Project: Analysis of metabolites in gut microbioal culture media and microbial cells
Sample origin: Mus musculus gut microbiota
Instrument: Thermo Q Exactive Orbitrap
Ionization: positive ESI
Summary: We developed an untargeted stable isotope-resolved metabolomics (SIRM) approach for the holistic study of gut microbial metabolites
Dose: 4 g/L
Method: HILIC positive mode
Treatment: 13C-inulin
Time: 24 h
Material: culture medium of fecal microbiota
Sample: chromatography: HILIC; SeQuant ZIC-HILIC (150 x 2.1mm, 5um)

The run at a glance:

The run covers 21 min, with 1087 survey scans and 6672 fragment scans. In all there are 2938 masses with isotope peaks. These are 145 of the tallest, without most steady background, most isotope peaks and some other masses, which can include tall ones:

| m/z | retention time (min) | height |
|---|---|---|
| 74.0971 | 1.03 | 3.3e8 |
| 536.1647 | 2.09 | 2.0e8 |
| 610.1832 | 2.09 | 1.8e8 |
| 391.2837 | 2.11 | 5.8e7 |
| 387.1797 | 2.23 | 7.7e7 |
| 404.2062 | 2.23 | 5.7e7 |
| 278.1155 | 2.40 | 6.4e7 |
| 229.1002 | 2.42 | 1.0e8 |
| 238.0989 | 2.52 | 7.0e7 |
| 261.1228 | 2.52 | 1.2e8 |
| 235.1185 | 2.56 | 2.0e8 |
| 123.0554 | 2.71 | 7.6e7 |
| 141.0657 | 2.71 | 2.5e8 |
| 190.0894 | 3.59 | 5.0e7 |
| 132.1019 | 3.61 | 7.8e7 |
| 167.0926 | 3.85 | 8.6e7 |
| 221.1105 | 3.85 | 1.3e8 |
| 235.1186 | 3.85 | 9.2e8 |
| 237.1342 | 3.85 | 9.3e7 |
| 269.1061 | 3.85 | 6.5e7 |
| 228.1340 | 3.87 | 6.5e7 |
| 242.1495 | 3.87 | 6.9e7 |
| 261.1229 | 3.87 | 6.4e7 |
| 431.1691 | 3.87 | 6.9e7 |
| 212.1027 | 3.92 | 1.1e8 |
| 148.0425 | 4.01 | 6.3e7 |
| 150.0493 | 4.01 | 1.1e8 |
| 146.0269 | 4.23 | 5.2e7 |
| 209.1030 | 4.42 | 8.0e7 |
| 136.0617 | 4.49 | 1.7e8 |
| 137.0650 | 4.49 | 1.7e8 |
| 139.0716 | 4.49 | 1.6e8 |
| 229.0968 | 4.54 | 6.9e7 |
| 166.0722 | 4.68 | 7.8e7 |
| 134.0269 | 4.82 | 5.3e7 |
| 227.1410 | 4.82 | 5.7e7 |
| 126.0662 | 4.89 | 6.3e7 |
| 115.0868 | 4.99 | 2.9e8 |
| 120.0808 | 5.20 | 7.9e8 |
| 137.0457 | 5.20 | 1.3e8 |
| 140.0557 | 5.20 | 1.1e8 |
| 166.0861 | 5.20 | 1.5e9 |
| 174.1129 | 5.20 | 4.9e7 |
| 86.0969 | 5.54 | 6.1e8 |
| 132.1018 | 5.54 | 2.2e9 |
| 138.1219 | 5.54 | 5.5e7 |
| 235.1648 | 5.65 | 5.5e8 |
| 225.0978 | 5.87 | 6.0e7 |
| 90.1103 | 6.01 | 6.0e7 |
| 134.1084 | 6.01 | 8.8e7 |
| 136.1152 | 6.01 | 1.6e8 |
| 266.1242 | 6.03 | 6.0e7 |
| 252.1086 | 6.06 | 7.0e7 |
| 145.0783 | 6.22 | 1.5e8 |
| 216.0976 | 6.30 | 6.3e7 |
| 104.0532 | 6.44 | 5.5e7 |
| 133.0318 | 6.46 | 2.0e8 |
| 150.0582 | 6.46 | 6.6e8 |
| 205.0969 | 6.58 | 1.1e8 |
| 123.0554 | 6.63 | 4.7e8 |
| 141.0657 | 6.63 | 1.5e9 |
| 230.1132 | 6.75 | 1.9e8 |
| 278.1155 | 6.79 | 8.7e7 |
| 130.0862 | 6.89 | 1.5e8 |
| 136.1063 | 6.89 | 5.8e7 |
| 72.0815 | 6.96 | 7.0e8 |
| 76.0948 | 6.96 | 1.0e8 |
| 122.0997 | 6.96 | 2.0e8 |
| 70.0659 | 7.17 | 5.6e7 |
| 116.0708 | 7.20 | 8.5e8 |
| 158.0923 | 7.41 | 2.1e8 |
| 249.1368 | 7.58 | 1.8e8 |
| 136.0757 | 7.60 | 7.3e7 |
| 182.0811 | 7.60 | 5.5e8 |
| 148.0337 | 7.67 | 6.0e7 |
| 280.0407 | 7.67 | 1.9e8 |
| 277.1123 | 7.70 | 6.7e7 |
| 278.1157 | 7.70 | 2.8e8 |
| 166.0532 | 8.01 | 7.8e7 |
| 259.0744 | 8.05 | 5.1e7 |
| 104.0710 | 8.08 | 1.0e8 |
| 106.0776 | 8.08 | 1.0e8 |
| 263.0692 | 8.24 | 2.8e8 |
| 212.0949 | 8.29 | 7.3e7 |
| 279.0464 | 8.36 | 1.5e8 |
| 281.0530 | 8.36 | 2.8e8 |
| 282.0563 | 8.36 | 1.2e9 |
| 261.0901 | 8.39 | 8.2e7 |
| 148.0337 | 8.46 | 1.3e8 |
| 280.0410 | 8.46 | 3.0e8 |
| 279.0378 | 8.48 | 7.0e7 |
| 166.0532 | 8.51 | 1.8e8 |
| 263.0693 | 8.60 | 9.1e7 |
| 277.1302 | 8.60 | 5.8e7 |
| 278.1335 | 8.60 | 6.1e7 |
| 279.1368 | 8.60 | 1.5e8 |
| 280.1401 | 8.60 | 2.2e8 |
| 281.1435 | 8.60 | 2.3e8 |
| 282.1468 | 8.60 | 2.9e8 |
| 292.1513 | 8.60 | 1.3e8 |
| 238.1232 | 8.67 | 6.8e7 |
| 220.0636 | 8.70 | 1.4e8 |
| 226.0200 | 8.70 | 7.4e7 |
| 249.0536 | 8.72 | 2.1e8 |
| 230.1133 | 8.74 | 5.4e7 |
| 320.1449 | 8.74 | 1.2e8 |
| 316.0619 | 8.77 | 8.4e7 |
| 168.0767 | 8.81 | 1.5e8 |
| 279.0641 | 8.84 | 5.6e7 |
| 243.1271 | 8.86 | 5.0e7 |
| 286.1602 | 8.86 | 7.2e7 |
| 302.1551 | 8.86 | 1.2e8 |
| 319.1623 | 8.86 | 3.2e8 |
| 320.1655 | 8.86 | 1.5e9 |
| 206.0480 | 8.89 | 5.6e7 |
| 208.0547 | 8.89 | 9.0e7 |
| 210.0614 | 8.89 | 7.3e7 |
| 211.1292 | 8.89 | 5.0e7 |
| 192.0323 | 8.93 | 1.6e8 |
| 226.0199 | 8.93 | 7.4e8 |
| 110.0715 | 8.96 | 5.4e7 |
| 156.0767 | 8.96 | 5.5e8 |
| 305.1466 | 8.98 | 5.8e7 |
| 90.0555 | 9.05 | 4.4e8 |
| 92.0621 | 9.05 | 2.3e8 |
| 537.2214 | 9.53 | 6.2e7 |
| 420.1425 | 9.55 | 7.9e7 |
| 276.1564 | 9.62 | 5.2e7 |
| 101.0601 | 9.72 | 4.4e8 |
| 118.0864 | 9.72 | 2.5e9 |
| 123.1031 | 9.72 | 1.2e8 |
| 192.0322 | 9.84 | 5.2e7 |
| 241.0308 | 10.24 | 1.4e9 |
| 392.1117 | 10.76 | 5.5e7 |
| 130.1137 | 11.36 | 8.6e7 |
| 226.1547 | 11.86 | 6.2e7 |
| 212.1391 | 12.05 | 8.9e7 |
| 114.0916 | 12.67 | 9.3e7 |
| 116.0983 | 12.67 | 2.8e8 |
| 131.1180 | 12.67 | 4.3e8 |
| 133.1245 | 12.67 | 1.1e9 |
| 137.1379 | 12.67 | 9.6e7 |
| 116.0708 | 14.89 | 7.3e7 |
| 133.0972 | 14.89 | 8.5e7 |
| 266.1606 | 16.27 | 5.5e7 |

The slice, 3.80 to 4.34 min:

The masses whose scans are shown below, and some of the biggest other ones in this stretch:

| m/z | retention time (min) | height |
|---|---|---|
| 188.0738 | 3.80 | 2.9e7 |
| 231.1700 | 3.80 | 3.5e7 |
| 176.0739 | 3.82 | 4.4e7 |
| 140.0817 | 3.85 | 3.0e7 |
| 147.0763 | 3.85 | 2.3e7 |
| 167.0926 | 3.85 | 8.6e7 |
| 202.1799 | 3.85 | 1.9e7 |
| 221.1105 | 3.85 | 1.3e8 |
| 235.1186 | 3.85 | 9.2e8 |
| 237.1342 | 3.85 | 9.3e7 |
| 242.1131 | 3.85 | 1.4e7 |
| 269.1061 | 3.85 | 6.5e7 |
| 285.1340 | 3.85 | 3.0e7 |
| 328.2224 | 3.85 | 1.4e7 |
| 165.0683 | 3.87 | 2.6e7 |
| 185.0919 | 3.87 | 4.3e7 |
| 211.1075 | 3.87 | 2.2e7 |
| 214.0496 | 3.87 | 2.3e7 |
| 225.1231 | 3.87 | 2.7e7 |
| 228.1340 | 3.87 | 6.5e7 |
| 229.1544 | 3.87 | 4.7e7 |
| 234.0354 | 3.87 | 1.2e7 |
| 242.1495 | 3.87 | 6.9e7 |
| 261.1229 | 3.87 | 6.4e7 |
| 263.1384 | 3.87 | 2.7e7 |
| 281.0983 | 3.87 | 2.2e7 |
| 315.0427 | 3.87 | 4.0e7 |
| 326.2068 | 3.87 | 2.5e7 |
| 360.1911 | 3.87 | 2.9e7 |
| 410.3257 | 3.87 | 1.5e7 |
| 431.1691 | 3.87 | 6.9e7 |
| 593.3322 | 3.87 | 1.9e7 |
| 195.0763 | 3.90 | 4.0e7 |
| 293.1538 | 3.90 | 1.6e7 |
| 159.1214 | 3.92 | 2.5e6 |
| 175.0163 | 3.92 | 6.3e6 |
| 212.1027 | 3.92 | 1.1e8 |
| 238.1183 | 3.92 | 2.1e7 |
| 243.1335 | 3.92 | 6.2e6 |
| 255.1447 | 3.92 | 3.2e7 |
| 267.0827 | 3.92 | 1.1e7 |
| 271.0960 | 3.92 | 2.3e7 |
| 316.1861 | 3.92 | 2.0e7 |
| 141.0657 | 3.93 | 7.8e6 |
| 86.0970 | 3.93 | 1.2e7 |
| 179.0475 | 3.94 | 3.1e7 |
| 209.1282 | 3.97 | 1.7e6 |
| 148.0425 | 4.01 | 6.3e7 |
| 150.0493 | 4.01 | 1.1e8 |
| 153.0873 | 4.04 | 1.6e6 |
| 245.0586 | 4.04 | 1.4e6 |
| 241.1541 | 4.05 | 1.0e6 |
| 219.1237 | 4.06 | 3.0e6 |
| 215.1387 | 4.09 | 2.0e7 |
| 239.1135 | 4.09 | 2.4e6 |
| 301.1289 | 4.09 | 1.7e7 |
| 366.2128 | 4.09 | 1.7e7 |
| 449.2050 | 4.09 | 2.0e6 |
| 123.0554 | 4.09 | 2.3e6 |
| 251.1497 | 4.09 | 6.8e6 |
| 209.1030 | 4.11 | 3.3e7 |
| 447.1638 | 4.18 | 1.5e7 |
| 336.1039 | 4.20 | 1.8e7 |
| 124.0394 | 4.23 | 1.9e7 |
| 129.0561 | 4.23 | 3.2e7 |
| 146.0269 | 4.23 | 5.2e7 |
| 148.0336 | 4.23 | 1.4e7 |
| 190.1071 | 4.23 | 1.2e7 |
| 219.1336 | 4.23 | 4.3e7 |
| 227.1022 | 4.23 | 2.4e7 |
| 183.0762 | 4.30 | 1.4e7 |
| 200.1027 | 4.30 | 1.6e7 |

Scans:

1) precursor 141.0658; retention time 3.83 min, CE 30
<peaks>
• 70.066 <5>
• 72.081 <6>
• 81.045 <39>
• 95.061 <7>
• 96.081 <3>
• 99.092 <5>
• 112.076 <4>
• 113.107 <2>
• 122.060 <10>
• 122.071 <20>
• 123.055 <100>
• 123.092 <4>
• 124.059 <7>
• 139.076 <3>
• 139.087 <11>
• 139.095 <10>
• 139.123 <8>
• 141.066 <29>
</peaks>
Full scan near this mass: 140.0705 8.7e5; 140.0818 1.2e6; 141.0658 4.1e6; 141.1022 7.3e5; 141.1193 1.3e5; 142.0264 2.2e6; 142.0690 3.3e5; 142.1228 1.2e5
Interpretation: C6H9N2O2+; most likely C6H8N2O2 as [M+H]+. No structure assigned. This scan alone may not settle the call. Confidence 0.83.
Assigned peaks:
- 70.066: C4H8N+ (loss of C2HNO2)
- 81.045: C4H5N2+ (loss of C2H4O2)
- 95.061: C5H7N2+ (loss of CH2O2)
- 123.055: C6H7N2O+ (loss of H2O)
- 141.066: C6H9N2O2+ (precursor)
Ranked candidates for C6H8N2O2 [M+H]+:
- imidazole propionate, O=C(O)CCc1c[nH]cn1 0.23
- 3-(1H-imidazol-2-yl)propanoic acid, O=C(O)CCc1ncc[nH]1 0.04
- none of these 0.73

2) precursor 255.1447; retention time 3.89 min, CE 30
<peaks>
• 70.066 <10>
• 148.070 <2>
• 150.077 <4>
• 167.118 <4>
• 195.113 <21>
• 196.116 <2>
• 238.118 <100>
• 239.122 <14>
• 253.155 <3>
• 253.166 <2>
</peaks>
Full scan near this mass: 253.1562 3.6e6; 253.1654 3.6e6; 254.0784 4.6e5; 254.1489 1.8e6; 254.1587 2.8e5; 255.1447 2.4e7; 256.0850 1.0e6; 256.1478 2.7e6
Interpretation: C11H19N4O3+; most likely C11H18N4O3 as [M+H]+. No structure assigned. Confidence 0.76.
Assigned peaks:
- 70.066: C4H8N+
- 195.113: C10H15N2O2+ (loss of CH4N2O)
- 238.118: C11H16N3O3+ (loss of NH3)
Ranked candidates for C11H18N4O3 [M+H]+:
- NC(=O)NCCCC1NC(=O)C2CCCN2C1=O (in silico) 0.22
- none of these 0.78

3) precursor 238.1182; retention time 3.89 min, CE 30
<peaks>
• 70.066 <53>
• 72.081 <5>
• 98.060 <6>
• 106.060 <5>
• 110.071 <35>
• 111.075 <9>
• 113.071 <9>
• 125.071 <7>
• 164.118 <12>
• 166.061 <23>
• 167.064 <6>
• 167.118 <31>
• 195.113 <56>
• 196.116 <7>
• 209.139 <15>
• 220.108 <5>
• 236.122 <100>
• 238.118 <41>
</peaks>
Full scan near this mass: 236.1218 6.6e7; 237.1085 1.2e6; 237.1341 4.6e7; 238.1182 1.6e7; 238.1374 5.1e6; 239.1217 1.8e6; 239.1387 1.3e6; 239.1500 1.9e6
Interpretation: Appears at about the same time as scan 2, and together they fit one molecule, C11H18N4O3, as [M+H]+ there and [M+H-NH3]+ here. The ion is then C11H16N3O3+.
Assigned peaks:
- 70.066: C4H8N+
- 72.081: C4H10N+
- 98.060: C5H8NO+
- 110.071: C5H8N3+
- 113.071: C5H9N2O+
- 125.071: C6H9N2O+
- 164.118: C9H14N3+ (loss of C2H2O3)
- 166.061: C7H8N3O2+ (loss of C4H8O)
- 167.118: C9H15N2O+ (loss of C2HNO2)
- 195.113: C10H15N2O2+ (loss of HNCO)
- 220.108: C11H14N3O2+ (loss of H2O)
- 238.118: C11H16N3O3+ (precursor)

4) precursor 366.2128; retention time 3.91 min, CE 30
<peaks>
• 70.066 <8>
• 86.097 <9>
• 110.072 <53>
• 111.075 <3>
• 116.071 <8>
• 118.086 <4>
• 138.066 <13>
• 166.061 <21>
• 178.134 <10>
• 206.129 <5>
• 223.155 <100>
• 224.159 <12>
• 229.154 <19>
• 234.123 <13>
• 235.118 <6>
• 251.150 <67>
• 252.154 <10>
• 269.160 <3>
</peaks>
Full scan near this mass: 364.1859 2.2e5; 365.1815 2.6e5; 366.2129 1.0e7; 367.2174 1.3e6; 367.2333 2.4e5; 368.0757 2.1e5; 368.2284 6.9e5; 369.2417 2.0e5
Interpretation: Tentatively CCC(C)C(NC(=O)C(N)Cc1cnc[nH]1)C(=O)N1CCCC1C(=O)O or a related isomer (C17H27N5O4, [M+H]+). Confidence 0.51. Class: Carboxylic acids and derivatives.
Assigned peaks:
- 70.066: C4H8N+
- 86.097: C5H12N+
- 110.072: C5H8N3+
- 116.071: C5H10NO2+
- 138.066: C6H8N3O+
- 166.061: C7H8N3O2+
- 178.134: C10H16N3+
- 206.129: C11H16N3O+
- 223.155: C11H19N4O+
- 229.154: C11H21N2O3+
- 234.123: C12H16N3O2+
- 251.150: C12H19N4O2+

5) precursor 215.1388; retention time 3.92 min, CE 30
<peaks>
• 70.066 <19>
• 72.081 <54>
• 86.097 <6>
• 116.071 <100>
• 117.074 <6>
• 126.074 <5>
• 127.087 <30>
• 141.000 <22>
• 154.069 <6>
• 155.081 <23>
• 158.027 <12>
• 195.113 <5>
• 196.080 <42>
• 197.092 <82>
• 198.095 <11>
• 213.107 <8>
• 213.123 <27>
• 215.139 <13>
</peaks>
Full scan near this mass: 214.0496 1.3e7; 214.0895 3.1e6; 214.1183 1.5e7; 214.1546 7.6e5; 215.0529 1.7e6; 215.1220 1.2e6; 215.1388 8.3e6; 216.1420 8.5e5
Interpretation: C10H19N2O3+; most likely C10H18N2O3 as [M+H]+. No structure assigned. Confidence 0.98. Class: Carboxylic acids and derivatives.
Assigned peaks:
- 70.066: C4H8N+
- 72.081: C4H10N+
- 86.097: C5H12N+
- 116.071: C5H10NO2+ (loss of C5H9NO)
- 127.087: C6H11N2O+ (loss of C4H8O2)
- 155.081: C7H11N2O2+ (loss of C3H8O)
- 215.139: C10H19N2O3+ (precursor)

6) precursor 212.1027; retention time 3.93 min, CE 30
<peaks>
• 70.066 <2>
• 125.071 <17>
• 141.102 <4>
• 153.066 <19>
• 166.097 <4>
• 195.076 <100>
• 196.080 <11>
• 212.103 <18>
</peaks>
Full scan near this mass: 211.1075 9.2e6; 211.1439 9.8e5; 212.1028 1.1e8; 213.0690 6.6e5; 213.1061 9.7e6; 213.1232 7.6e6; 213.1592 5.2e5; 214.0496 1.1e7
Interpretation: C9H14N3O3+; most likely C9H13N3O3 as [M+H]+. No structure assigned. Confidence 0.93. Class: Carboxylic acids and derivatives.
Assigned peaks:
- 125.071: C6H9N2O+ (loss of C3H5NO2)
- 141.102: C7H13N2O+ (loss of C2HNO2)
- 153.066: C7H9N2O2+ (loss of C2H5NO)
- 166.097: C8H12N3O+ (loss of CH2O2)
- 195.076: C9H11N2O3+ (loss of NH3)
- 212.103: C9H14N3O3+ (precursor)
Ranked candidates for C9H13N3O3 [M+H]+:
- NC(=O)CC1NC(=O)C2CCCN2C1=O (in silico) 0.21
- none of these 0.79

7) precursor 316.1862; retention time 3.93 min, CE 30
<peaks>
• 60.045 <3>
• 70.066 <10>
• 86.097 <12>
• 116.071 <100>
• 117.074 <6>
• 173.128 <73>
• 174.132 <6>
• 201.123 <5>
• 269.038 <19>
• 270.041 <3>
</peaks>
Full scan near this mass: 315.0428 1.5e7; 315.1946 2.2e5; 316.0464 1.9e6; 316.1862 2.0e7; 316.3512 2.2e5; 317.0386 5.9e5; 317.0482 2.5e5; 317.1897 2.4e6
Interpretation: C14H26N3O5+; most likely C14H25N3O5 as [M+H]+. No structure assigned. Confidence 0.98. Class: Carboxylic acids and derivatives.
Assigned peaks:
- 70.066: C4H8N+
- 86.097: C5H12N+
- 116.071: C5H10NO2+
- 173.128: C8H17N2O2+
- 201.123: C9H17N2O3+
Ranked candidates for C14H25N3O5 [M+H]+:
- Ser-Ile-Pro, CCC(C)C(NC(=O)C(N)CO)C(=O)N1CCCC1C(=O)O 0.22
- Ser-Leu-Pro, CC(C)CC(NC(=O)C(N)CO)C(=O)N1CCCC1C(=O)O 0.17
- none of these 0.61

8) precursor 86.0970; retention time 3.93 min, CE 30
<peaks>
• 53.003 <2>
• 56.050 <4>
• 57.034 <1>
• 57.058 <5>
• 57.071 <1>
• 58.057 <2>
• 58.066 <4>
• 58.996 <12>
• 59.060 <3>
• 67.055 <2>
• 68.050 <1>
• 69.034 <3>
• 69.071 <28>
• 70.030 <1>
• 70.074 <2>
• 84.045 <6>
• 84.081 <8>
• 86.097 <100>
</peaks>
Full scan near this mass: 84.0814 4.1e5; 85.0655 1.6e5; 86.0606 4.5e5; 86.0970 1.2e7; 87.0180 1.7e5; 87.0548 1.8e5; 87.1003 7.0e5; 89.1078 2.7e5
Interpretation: C5H12N+; most likely C5H11N as [M+H]+. No structure assigned. Confidence 0.73.
Assigned peaks:
- 56.050: C3H6N+ (loss of C2H6)
- 58.066: C3H8N+ (loss of C2H4)
- 69.071: C5H9+ (loss of NH3)
- 86.097: C5H12N+ (precursor)
Ranked candidates for C5H11N [M+H]+:
- Piperidine, C1CCNCC1 0.19
- Cyclopentylamine, NC1CCCC1 0.06
- none of these 0.75

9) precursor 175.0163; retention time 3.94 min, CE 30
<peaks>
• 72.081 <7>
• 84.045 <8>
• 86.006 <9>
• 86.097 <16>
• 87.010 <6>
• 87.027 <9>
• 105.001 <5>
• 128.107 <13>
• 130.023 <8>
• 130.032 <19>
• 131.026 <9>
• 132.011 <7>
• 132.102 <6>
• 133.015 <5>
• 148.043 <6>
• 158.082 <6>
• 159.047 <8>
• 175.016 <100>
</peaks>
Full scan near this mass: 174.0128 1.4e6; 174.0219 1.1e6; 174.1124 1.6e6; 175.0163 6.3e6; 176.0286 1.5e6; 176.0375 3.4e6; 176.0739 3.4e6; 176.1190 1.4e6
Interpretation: Losses from the precursor: HNCO to 132.011, CO2 to 131.026. By mass alone: 84.045 C4H6NO+.

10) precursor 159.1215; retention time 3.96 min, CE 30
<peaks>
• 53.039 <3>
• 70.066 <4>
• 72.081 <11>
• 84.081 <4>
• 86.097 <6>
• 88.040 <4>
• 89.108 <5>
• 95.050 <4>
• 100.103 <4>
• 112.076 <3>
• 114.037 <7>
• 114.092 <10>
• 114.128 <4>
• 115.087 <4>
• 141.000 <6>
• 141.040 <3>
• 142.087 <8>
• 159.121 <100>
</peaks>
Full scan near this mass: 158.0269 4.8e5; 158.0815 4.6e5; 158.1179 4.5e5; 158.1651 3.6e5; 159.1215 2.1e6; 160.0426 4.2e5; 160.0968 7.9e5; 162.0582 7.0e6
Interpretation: By mass alone: 89.108 C4H13N2+.

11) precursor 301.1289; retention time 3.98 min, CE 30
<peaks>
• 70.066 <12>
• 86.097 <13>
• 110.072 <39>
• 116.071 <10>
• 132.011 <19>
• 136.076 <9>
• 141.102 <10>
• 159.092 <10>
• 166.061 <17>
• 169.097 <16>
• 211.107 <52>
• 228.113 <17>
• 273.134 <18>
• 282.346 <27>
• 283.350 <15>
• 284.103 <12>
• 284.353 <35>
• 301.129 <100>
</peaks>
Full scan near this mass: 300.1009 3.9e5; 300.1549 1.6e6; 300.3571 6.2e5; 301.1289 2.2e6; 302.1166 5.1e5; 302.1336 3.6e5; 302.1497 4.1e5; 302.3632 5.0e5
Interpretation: Composition C15H17N4O3+; not identified further. Confidence 0.93. Class: Carboxylic acids and derivatives. This scan alone may not settle the call.
Assigned peaks:
- 70.066: C4H8N+
- 86.097: C5H12N+
- 110.072: C5H8N3+
- 116.071: C5H10NO2+
- 136.076: C8H10NO+
- 141.102: C7H13N2O+
- 159.092: C10H11N2+
- 166.061: C7H8N3O2+
- 169.097: C8H13N2O2+
- 228.113: C13H14N3O+ (loss of C2H3NO2)
- 273.134: C14H17N4O2+ (loss of CO)
- 284.103: C15H14N3O3+ (loss of NH3)
- 301.129: C15H17N4O3+ (precursor)
Ranked candidates for C15H18N4O4 [M+H-H2O]+:
- YH dipeptide, NC(Cc1ccc(O)cc1)C(=O)NC(Cc1cnc[nH]1)C(=O)O 0.19
- histidyltyrosine, NC(Cc1cnc[nH]1)C(=O)NC(Cc1ccc(O)cc1)C(=O)O 0.04
- none of these 0.77

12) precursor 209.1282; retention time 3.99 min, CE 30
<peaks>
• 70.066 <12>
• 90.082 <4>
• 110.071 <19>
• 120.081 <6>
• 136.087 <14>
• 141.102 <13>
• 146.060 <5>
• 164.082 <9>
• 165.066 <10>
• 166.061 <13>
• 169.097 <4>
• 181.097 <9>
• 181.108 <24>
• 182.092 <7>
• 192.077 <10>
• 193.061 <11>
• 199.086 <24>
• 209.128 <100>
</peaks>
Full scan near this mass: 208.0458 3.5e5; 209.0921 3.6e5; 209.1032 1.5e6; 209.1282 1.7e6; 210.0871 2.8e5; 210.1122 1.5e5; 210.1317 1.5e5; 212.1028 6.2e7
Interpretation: Best ion formula, uncertain: C11H17N2O2+. This spectrum alone may not be enough to confirm it. The spectrum may be mixed.

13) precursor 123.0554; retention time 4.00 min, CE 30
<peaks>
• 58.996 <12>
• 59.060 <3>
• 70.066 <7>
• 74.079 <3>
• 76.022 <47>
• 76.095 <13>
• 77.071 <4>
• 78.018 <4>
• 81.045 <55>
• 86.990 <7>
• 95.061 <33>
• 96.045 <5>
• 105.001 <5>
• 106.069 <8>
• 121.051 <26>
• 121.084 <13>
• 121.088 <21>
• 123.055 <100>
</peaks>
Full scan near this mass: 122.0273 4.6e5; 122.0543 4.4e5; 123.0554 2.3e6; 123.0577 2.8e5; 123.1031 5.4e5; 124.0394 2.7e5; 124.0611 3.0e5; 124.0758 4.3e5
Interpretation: Composition C6H7N2O+; not identified further. Possibly formed in the source.

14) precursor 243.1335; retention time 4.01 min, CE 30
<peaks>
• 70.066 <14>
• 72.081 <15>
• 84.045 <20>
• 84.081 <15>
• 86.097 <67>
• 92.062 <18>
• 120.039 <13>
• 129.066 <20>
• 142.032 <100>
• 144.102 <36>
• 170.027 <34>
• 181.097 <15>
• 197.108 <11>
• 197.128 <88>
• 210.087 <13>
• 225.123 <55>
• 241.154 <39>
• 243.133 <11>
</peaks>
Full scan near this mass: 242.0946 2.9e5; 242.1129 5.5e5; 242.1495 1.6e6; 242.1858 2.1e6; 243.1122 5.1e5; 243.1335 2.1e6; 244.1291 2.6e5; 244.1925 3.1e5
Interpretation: C11H19N2O4+; most likely C11H18N2O4 as [M+H]+. No structure assigned. Confidence 0.97.
Assigned peaks:
- 70.066: C4H8N+
- 72.081: C4H10N+
- 84.045: C4H6NO+
- 84.081: C5H10N+
- 86.097: C5H12N+
- 92.062: C7H8+•
- 129.066: C5H9N2O2+
- 144.102: C7H14NO2+ (loss of C4H5NO2)
- 181.097: C9H13N2O2+ (loss of C2H6O2)
- 197.128: C10H17N2O2+ (loss of CH2O2)
- 225.123: C11H17N2O3+ (loss of H2O)
- 243.133: C11H19N2O4+ (precursor)

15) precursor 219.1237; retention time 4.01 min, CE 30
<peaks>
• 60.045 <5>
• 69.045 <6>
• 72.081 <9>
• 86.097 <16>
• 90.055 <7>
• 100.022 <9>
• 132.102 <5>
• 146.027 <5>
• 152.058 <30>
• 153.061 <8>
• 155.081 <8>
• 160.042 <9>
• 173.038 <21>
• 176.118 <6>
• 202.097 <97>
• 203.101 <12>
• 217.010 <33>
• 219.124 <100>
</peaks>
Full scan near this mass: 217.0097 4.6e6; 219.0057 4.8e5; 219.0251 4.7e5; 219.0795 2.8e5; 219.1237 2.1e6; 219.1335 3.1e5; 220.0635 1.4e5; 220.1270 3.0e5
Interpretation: Best ion formula, uncertain: C11H15N4O+. This spectrum alone may not be enough to confirm it. Confidence 0.61.
Assigned peaks:
- 60.045: C2H6NO+
- 69.045: C3H5N2+
- 72.081: C4H10N+
- 86.097: C5H12N+
- 176.118: C10H14N3+ (loss of HNCO)
- 202.097: C11H12N3O+ (loss of NH3)
- 219.124: C11H15N4O+ (precursor)

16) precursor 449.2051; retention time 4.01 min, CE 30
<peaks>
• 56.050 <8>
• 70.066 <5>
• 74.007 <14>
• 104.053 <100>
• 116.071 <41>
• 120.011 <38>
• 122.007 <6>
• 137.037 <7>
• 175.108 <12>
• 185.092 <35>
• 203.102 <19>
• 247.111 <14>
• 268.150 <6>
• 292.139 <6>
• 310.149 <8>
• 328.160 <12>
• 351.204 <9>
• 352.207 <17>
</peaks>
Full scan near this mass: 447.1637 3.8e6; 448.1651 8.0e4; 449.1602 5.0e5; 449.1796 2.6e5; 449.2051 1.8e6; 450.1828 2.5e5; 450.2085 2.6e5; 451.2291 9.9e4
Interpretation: By mass alone: 116.071 C5H10NO2+, 70.066 C4H8N+, 56.050 C3H6N+.

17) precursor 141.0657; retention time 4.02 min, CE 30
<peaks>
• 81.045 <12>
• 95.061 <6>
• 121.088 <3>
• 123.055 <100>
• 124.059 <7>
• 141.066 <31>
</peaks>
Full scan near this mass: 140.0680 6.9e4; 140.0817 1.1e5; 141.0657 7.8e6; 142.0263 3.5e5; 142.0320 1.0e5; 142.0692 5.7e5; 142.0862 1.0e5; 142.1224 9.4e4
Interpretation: [M+H]+ of C6H8N2O2; best candidate, uncertain: imidazole propionate, O=C(O)CCc1c[nH]cn1. Confidence 0.52.
Assigned peaks:
- 81.045: C4H5N2+ (loss of C2H4O2)
- 95.061: C5H7N2+ (loss of CH2O2)
- 123.055: C6H7N2O+ (loss of H2O)
- 141.066: C6H9N2O2+ (precursor)
Ranked candidates for C6H8N2O2 [M+H]+:
- imidazole propionate, O=C(O)CCc1c[nH]cn1 0.52
- 2-(1,2-dihydropyrazin-2-yl)acetic acid, O=C(O)CC1C=NC=CN1 0.05
- none of these 0.43

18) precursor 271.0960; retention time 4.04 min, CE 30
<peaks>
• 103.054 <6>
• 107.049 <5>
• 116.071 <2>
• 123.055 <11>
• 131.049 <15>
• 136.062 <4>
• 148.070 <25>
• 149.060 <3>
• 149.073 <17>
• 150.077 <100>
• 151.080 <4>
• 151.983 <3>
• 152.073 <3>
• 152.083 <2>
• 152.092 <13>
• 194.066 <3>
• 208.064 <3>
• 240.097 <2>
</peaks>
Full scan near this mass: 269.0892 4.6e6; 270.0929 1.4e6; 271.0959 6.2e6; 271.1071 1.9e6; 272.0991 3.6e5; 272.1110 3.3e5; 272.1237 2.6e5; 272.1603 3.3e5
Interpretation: By mass alone: 107.049 C7H7O+, 103.054 C8H7+.

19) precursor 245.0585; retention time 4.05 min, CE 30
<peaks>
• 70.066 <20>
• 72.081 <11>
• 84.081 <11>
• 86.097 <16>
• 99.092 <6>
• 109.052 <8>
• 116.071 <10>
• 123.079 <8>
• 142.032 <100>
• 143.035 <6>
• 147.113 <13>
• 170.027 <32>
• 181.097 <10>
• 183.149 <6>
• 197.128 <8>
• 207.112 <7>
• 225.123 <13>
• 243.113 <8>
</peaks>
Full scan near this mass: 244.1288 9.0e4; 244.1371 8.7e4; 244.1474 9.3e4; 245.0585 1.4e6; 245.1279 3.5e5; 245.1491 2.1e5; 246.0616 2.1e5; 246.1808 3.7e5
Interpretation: Losses from the precursor: C2H5NO2 to 170.027. Formula candidates: C9H13N2O4S+, score 0.86. The first would be C9H12N2O4S as [M+H]+. Under C9H13N2O4S+: fragment formulas: 181.097 C9H13N2O2+, 170.027 C7H8NO2S+, 142.032 C6H8NOS+, 116.071 C5H10NO2+, 99.092 C5H11N2+, 84.081 C5H10N+, 72.081 C4H10N+, 70.066 C4H8N+.

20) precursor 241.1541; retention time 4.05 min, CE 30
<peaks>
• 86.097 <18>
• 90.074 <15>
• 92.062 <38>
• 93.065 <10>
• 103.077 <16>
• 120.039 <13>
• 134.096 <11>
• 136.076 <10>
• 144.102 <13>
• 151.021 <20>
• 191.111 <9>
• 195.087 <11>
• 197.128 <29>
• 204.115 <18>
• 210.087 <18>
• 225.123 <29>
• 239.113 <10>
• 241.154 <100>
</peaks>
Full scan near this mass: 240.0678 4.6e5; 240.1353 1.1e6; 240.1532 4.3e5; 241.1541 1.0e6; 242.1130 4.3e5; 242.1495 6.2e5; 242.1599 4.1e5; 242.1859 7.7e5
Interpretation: By mass alone: 134.096 C9H12N+, 86.097 C5H12N+.

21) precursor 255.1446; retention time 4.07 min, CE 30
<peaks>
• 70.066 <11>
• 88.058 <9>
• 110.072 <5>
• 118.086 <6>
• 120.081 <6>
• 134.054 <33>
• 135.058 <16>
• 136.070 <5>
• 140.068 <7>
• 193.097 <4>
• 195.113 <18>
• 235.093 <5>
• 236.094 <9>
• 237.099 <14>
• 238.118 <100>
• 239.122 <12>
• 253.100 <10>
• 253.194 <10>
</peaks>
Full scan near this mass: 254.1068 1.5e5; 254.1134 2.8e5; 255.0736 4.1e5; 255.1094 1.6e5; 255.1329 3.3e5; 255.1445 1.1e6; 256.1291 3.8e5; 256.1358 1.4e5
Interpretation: Best ion formula, uncertain: C11H19N4O3+. Confidence 0.71.
Assigned peaks:
- 70.066: C4H8N+
- 110.072: C5H8N3+
- 118.086: C5H12NO2+
- 120.081: C8H10N+
- 193.097: C10H13N2O2+ (loss of CH6N2O)
- 195.113: C10H15N2O2+ (loss of CH4N2O)
- 238.118: C11H16N3O3+ (loss of NH3)
Ranked candidates for C11H18N4O3 [M+H]+:
- NC(=O)NCCCC1NC(=O)C2CCCN2C1=O (in silico) 0.10
- none of these 0.90

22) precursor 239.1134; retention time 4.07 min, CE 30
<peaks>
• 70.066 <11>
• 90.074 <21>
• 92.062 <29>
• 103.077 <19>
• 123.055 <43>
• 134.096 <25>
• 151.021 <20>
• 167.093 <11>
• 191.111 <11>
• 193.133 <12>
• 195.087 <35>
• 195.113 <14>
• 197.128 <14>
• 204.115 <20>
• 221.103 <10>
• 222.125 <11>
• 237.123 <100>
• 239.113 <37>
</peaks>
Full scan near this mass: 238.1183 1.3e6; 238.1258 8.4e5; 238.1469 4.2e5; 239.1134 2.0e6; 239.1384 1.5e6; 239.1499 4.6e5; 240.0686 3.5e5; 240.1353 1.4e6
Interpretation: Best ion formula, uncertain: C10H15N4O3+. This spectrum alone may not be enough to confirm it. The spectrum may be mixed.

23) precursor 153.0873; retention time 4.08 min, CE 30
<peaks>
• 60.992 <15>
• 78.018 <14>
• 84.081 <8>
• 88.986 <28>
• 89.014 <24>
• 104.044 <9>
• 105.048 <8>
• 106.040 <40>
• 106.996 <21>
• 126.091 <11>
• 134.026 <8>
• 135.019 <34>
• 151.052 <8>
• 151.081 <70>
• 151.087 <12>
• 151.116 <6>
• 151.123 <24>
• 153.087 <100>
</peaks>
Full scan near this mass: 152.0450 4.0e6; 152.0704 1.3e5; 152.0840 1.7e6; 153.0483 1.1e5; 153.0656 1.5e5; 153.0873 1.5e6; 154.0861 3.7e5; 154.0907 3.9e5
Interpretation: By mass alone: 106.040 C5H4N3+, 84.081 C5H10N+.

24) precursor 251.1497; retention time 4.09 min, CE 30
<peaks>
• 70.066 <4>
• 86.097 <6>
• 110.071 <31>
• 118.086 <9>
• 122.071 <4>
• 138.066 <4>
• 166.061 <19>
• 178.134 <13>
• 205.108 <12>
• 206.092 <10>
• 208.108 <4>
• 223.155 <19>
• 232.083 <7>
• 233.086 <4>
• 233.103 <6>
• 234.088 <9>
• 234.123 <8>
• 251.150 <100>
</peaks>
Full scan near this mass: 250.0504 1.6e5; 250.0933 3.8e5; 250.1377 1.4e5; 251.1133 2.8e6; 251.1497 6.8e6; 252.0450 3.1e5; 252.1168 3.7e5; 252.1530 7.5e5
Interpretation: Best ion formula, uncertain: C12H19N4O2+. Confidence 0.83. Class: Carboxylic acids and derivatives.
Assigned peaks:
- 70.066: C4H8N+
- 86.097: C5H12N+
- 110.071: C5H8N3+
- 118.086: C5H12NO2+
- 122.071: C6H8N3+
- 138.066: C6H8N3O+
- 166.061: C7H8N3O2+ (loss of C5H11N)
- 178.134: C10H16N3+ (loss of C2H3NO2)
- 205.108: C10H13N4O+ (loss of C2H6O)
- 206.092: C10H12N3O2+ (loss of C2H7N)
- 208.108: C10H14N3O2+ (loss of C2H5N)
- 223.155: C11H19N4O+ (loss of CO)
- 234.123: C12H16N3O2+ (loss of NH3)
- 251.150: C12H19N4O2+ (precursor)

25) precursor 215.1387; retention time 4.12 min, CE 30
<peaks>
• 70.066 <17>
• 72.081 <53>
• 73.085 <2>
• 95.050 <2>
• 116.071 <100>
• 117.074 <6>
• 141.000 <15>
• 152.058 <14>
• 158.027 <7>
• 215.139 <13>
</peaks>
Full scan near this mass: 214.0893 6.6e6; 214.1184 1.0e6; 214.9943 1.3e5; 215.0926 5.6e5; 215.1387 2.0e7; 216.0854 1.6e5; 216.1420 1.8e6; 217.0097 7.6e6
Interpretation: C10H19N2O3+; most likely C10H18N2O3 as [M+H]+. No structure assigned. Confidence 0.96. Class: Carboxylic acids and derivatives.
Assigned peaks:
- 70.066: C4H8N+
- 72.081: C4H10N+
- 116.071: C5H10NO2+ (loss of C5H9NO)
- 215.139: C10H19N2O3+ (precursor)
Ranked candidates for C10H18N2O3 [M+H]+:
- Valylproline, CC(C)C(N)C(=O)N1CCCC1C(=O)O 0.30
- none of these 0.70

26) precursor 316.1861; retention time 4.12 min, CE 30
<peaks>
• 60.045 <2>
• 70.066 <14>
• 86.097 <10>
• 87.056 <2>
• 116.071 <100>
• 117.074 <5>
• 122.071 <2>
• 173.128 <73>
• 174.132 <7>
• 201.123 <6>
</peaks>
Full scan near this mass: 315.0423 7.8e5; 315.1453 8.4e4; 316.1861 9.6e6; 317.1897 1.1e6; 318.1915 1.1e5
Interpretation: C14H26N3O5+; most likely C14H25N3O5 as [M+H]+. No structure assigned. Confidence 0.99.
Assigned peaks:
- 70.066: C4H8N+
- 86.097: C5H12N+
- 116.071: C5H10NO2+
- 173.128: C8H17N2O2+
- 201.123: C9H17N2O3+
Ranked candidates for C14H25N3O5 [M+H]+:
- Ser-Ile-Pro, CCC(C)C(NC(=O)C(N)CO)C(=O)N1CCCC1C(=O)O 0.22
- Ser-Leu-Pro, CC(C)CC(NC(=O)C(N)CO)C(=O)N1CCCC1C(=O)O 0.17
- none of these 0.61

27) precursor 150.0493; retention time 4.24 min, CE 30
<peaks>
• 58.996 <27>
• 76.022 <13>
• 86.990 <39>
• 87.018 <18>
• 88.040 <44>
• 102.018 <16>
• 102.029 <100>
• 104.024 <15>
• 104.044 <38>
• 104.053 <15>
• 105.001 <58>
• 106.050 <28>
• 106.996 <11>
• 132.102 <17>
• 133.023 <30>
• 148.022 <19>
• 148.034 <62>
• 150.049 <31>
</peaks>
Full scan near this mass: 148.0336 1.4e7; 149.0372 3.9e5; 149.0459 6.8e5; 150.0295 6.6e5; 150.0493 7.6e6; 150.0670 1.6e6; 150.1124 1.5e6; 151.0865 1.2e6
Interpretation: Best ion formula, uncertain: C5H10NO2S+. The selected precursor is its M+2 isotope peak.

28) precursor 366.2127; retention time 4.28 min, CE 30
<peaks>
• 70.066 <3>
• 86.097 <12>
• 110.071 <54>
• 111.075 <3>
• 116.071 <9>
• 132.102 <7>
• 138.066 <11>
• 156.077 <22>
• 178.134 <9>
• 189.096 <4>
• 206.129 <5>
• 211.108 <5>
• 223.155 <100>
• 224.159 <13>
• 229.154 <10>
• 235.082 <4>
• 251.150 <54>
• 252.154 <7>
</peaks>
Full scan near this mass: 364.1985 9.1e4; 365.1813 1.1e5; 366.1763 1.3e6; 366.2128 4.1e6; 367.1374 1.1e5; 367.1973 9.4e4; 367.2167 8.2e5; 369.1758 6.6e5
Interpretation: Tentatively CCC(C)C(NC(=O)C(N)Cc1cnc[nH]1)C(=O)N1CCCC1C(=O)O or a related isomer (C17H27N5O4, [M+H]+). Confidence 0.51. Class: Carboxylic acids and derivatives.
Assigned peaks:
- 86.097: C5H12N+
- 110.071: C5H8N3+
- 116.071: C5H10NO2+
- 132.102: C6H14NO2+
- 138.066: C6H8N3O+
- 156.077: C6H10N3O2+
- 178.134: C10H16N3+
- 206.129: C11H16N3O+
- 211.108: C10H15N2O3+
- 223.155: C11H19N4O+
- 229.154: C11H21N2O3+
- 251.150: C12H19N4O2+

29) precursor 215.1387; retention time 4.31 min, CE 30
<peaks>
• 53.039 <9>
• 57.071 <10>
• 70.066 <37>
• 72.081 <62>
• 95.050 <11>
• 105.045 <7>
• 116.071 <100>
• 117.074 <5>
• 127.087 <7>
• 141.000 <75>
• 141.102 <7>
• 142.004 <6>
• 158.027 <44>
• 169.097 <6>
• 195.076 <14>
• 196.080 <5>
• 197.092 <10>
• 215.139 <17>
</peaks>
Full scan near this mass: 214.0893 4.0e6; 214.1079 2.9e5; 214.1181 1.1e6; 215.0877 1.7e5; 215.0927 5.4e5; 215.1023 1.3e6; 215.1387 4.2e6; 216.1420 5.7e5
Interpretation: C10H19N2O3+; most likely C10H18N2O3 as [M+H]+. No structure assigned. Confidence 0.99. Class: Carboxylic acids and derivatives.
Assigned peaks:
- 53.039: C4H5+
- 57.071: C4H9+
- 70.066: C4H8N+
- 72.081: C4H10N+
- 95.050: C6H7O+
- 105.045: C6H5N2+
- 116.071: C5H10NO2+ (loss of C5H9NO)
- 127.087: C6H11N2O+ (loss of C4H8O2)
- 141.102: C7H13N2O+ (loss of C3H6O2)
- 169.097: C8H13N2O2+ (loss of C2H6O)
- 215.139: C10H19N2O3+ (precursor)

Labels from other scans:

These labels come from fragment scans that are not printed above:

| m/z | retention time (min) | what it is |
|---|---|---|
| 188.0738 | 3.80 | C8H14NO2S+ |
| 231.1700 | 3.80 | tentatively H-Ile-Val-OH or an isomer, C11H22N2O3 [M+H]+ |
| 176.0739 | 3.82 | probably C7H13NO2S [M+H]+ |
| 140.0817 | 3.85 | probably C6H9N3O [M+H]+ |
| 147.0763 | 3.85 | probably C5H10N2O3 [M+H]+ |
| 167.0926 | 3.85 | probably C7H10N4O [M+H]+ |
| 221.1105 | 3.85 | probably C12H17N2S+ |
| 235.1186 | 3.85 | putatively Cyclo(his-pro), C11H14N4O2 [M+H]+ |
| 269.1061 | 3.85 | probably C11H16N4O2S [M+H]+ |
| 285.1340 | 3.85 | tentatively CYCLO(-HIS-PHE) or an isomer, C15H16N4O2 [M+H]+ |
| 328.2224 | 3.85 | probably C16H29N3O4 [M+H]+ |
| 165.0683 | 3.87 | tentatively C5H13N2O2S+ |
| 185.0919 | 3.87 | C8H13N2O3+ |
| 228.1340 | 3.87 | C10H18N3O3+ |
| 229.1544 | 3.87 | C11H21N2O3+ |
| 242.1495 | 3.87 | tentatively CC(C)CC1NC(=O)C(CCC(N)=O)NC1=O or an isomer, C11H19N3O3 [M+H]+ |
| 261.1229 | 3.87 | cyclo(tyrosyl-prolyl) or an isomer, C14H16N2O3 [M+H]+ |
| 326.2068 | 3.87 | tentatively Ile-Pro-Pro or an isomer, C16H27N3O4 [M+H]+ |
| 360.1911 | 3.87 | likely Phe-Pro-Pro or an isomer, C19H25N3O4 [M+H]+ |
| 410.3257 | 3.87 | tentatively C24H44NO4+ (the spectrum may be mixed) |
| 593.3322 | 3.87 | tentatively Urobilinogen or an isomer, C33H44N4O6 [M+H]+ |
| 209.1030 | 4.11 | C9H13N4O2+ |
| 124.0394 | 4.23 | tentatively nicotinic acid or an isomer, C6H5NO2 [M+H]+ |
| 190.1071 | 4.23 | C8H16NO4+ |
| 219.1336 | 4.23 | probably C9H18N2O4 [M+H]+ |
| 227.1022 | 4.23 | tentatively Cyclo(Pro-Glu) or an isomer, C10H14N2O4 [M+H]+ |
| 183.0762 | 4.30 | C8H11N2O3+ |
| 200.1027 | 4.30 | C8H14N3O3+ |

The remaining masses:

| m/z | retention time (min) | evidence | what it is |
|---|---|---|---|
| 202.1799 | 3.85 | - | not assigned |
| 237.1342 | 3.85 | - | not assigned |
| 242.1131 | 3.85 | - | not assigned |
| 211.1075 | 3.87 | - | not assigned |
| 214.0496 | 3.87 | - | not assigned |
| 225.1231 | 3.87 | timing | probably [M+H-NH3]+ of the molecule that gives 242.1495 (tentatively CC(C)CC1NC(=O)C(CCC(N)=O)NC1=O or an isomer) |
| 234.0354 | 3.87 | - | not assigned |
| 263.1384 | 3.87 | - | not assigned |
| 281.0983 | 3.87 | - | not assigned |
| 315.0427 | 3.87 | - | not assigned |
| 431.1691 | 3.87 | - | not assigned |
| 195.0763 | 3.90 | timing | probably [M+H-NH3]+ of the molecule that gives 212.1027 (C9H13N3O3) |
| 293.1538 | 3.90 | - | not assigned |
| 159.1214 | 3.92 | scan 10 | not assigned |
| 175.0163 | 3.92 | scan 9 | not assigned |
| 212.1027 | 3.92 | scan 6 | probably C9H13N3O3 [M+H]+ |
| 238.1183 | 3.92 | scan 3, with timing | probably [M+H-NH3]+ of the molecule that gives 255.1447 (C11H18N4O3) |
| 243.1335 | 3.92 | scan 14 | probably C11H18N2O4 [M+H]+ |
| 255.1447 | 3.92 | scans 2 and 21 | probably C11H18N4O3 [M+H]+ |
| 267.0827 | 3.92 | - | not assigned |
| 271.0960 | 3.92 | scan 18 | not assigned |
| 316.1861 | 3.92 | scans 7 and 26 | probably C14H25N3O5 [M+H]+ |
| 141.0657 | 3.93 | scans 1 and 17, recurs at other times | tentatively imidazole propionate, C6H8N2O2 [M+H]+ (perhaps background, or a peak's tail) |
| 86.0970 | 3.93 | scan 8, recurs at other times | probably C5H11N [M+H]+ (perhaps background, or a peak's tail) |
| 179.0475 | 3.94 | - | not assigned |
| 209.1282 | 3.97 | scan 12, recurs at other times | tentatively C11H17N2O2+ (the spectrum may be mixed) (perhaps background, or a peak's tail) |
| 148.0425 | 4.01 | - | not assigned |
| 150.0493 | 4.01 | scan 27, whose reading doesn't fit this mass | not assigned |
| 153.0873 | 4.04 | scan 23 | not assigned |
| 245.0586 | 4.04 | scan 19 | not assigned |
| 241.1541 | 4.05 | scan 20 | not assigned |
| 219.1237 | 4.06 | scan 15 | tentatively C11H15N4O+ |
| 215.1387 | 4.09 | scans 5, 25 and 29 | probably C10H18N2O3 [M+H]+ |
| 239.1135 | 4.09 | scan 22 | tentatively C10H15N4O3+ (the spectrum may be mixed) |
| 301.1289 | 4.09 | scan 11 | probably C15H17N4O3+ |
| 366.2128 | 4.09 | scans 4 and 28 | tentatively CCC(C)C(NC(=O)C(N)Cc1cnc[nH]1)C(=O)N1CCCC1C(=O)O or an isomer, C17H27N5O4 [M+H]+ |
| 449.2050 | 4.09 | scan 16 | not assigned |
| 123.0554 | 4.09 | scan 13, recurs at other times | probably C6H7N2O+ (perhaps background, or a peak's tail) |
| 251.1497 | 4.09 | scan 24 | tentatively C12H19N4O2+ |
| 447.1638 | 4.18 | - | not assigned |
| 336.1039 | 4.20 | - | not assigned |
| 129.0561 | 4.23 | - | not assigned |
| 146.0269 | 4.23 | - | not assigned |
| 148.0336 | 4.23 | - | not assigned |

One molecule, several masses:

- At 3.87 min, 2 masses probably come from one molecule, tentatively CC(C)CC1NC(=O)C(CCC(N)=O)NC1=O or an isomer (C11H19N3O3): 242.1495 [M+H]+ and 225.1231 [M+H-NH3]+.
- At 3.92 min, 2 masses probably come from one molecule, C9H13N3O3: 212.1027 [M+H]+ and 195.0763 [M+H-NH3]+.
- At 3.92 min, 2 masses probably come from one molecule, C11H18N4O3: 255.1447 [M+H]+ and 238.1183 [M+H-NH3]+.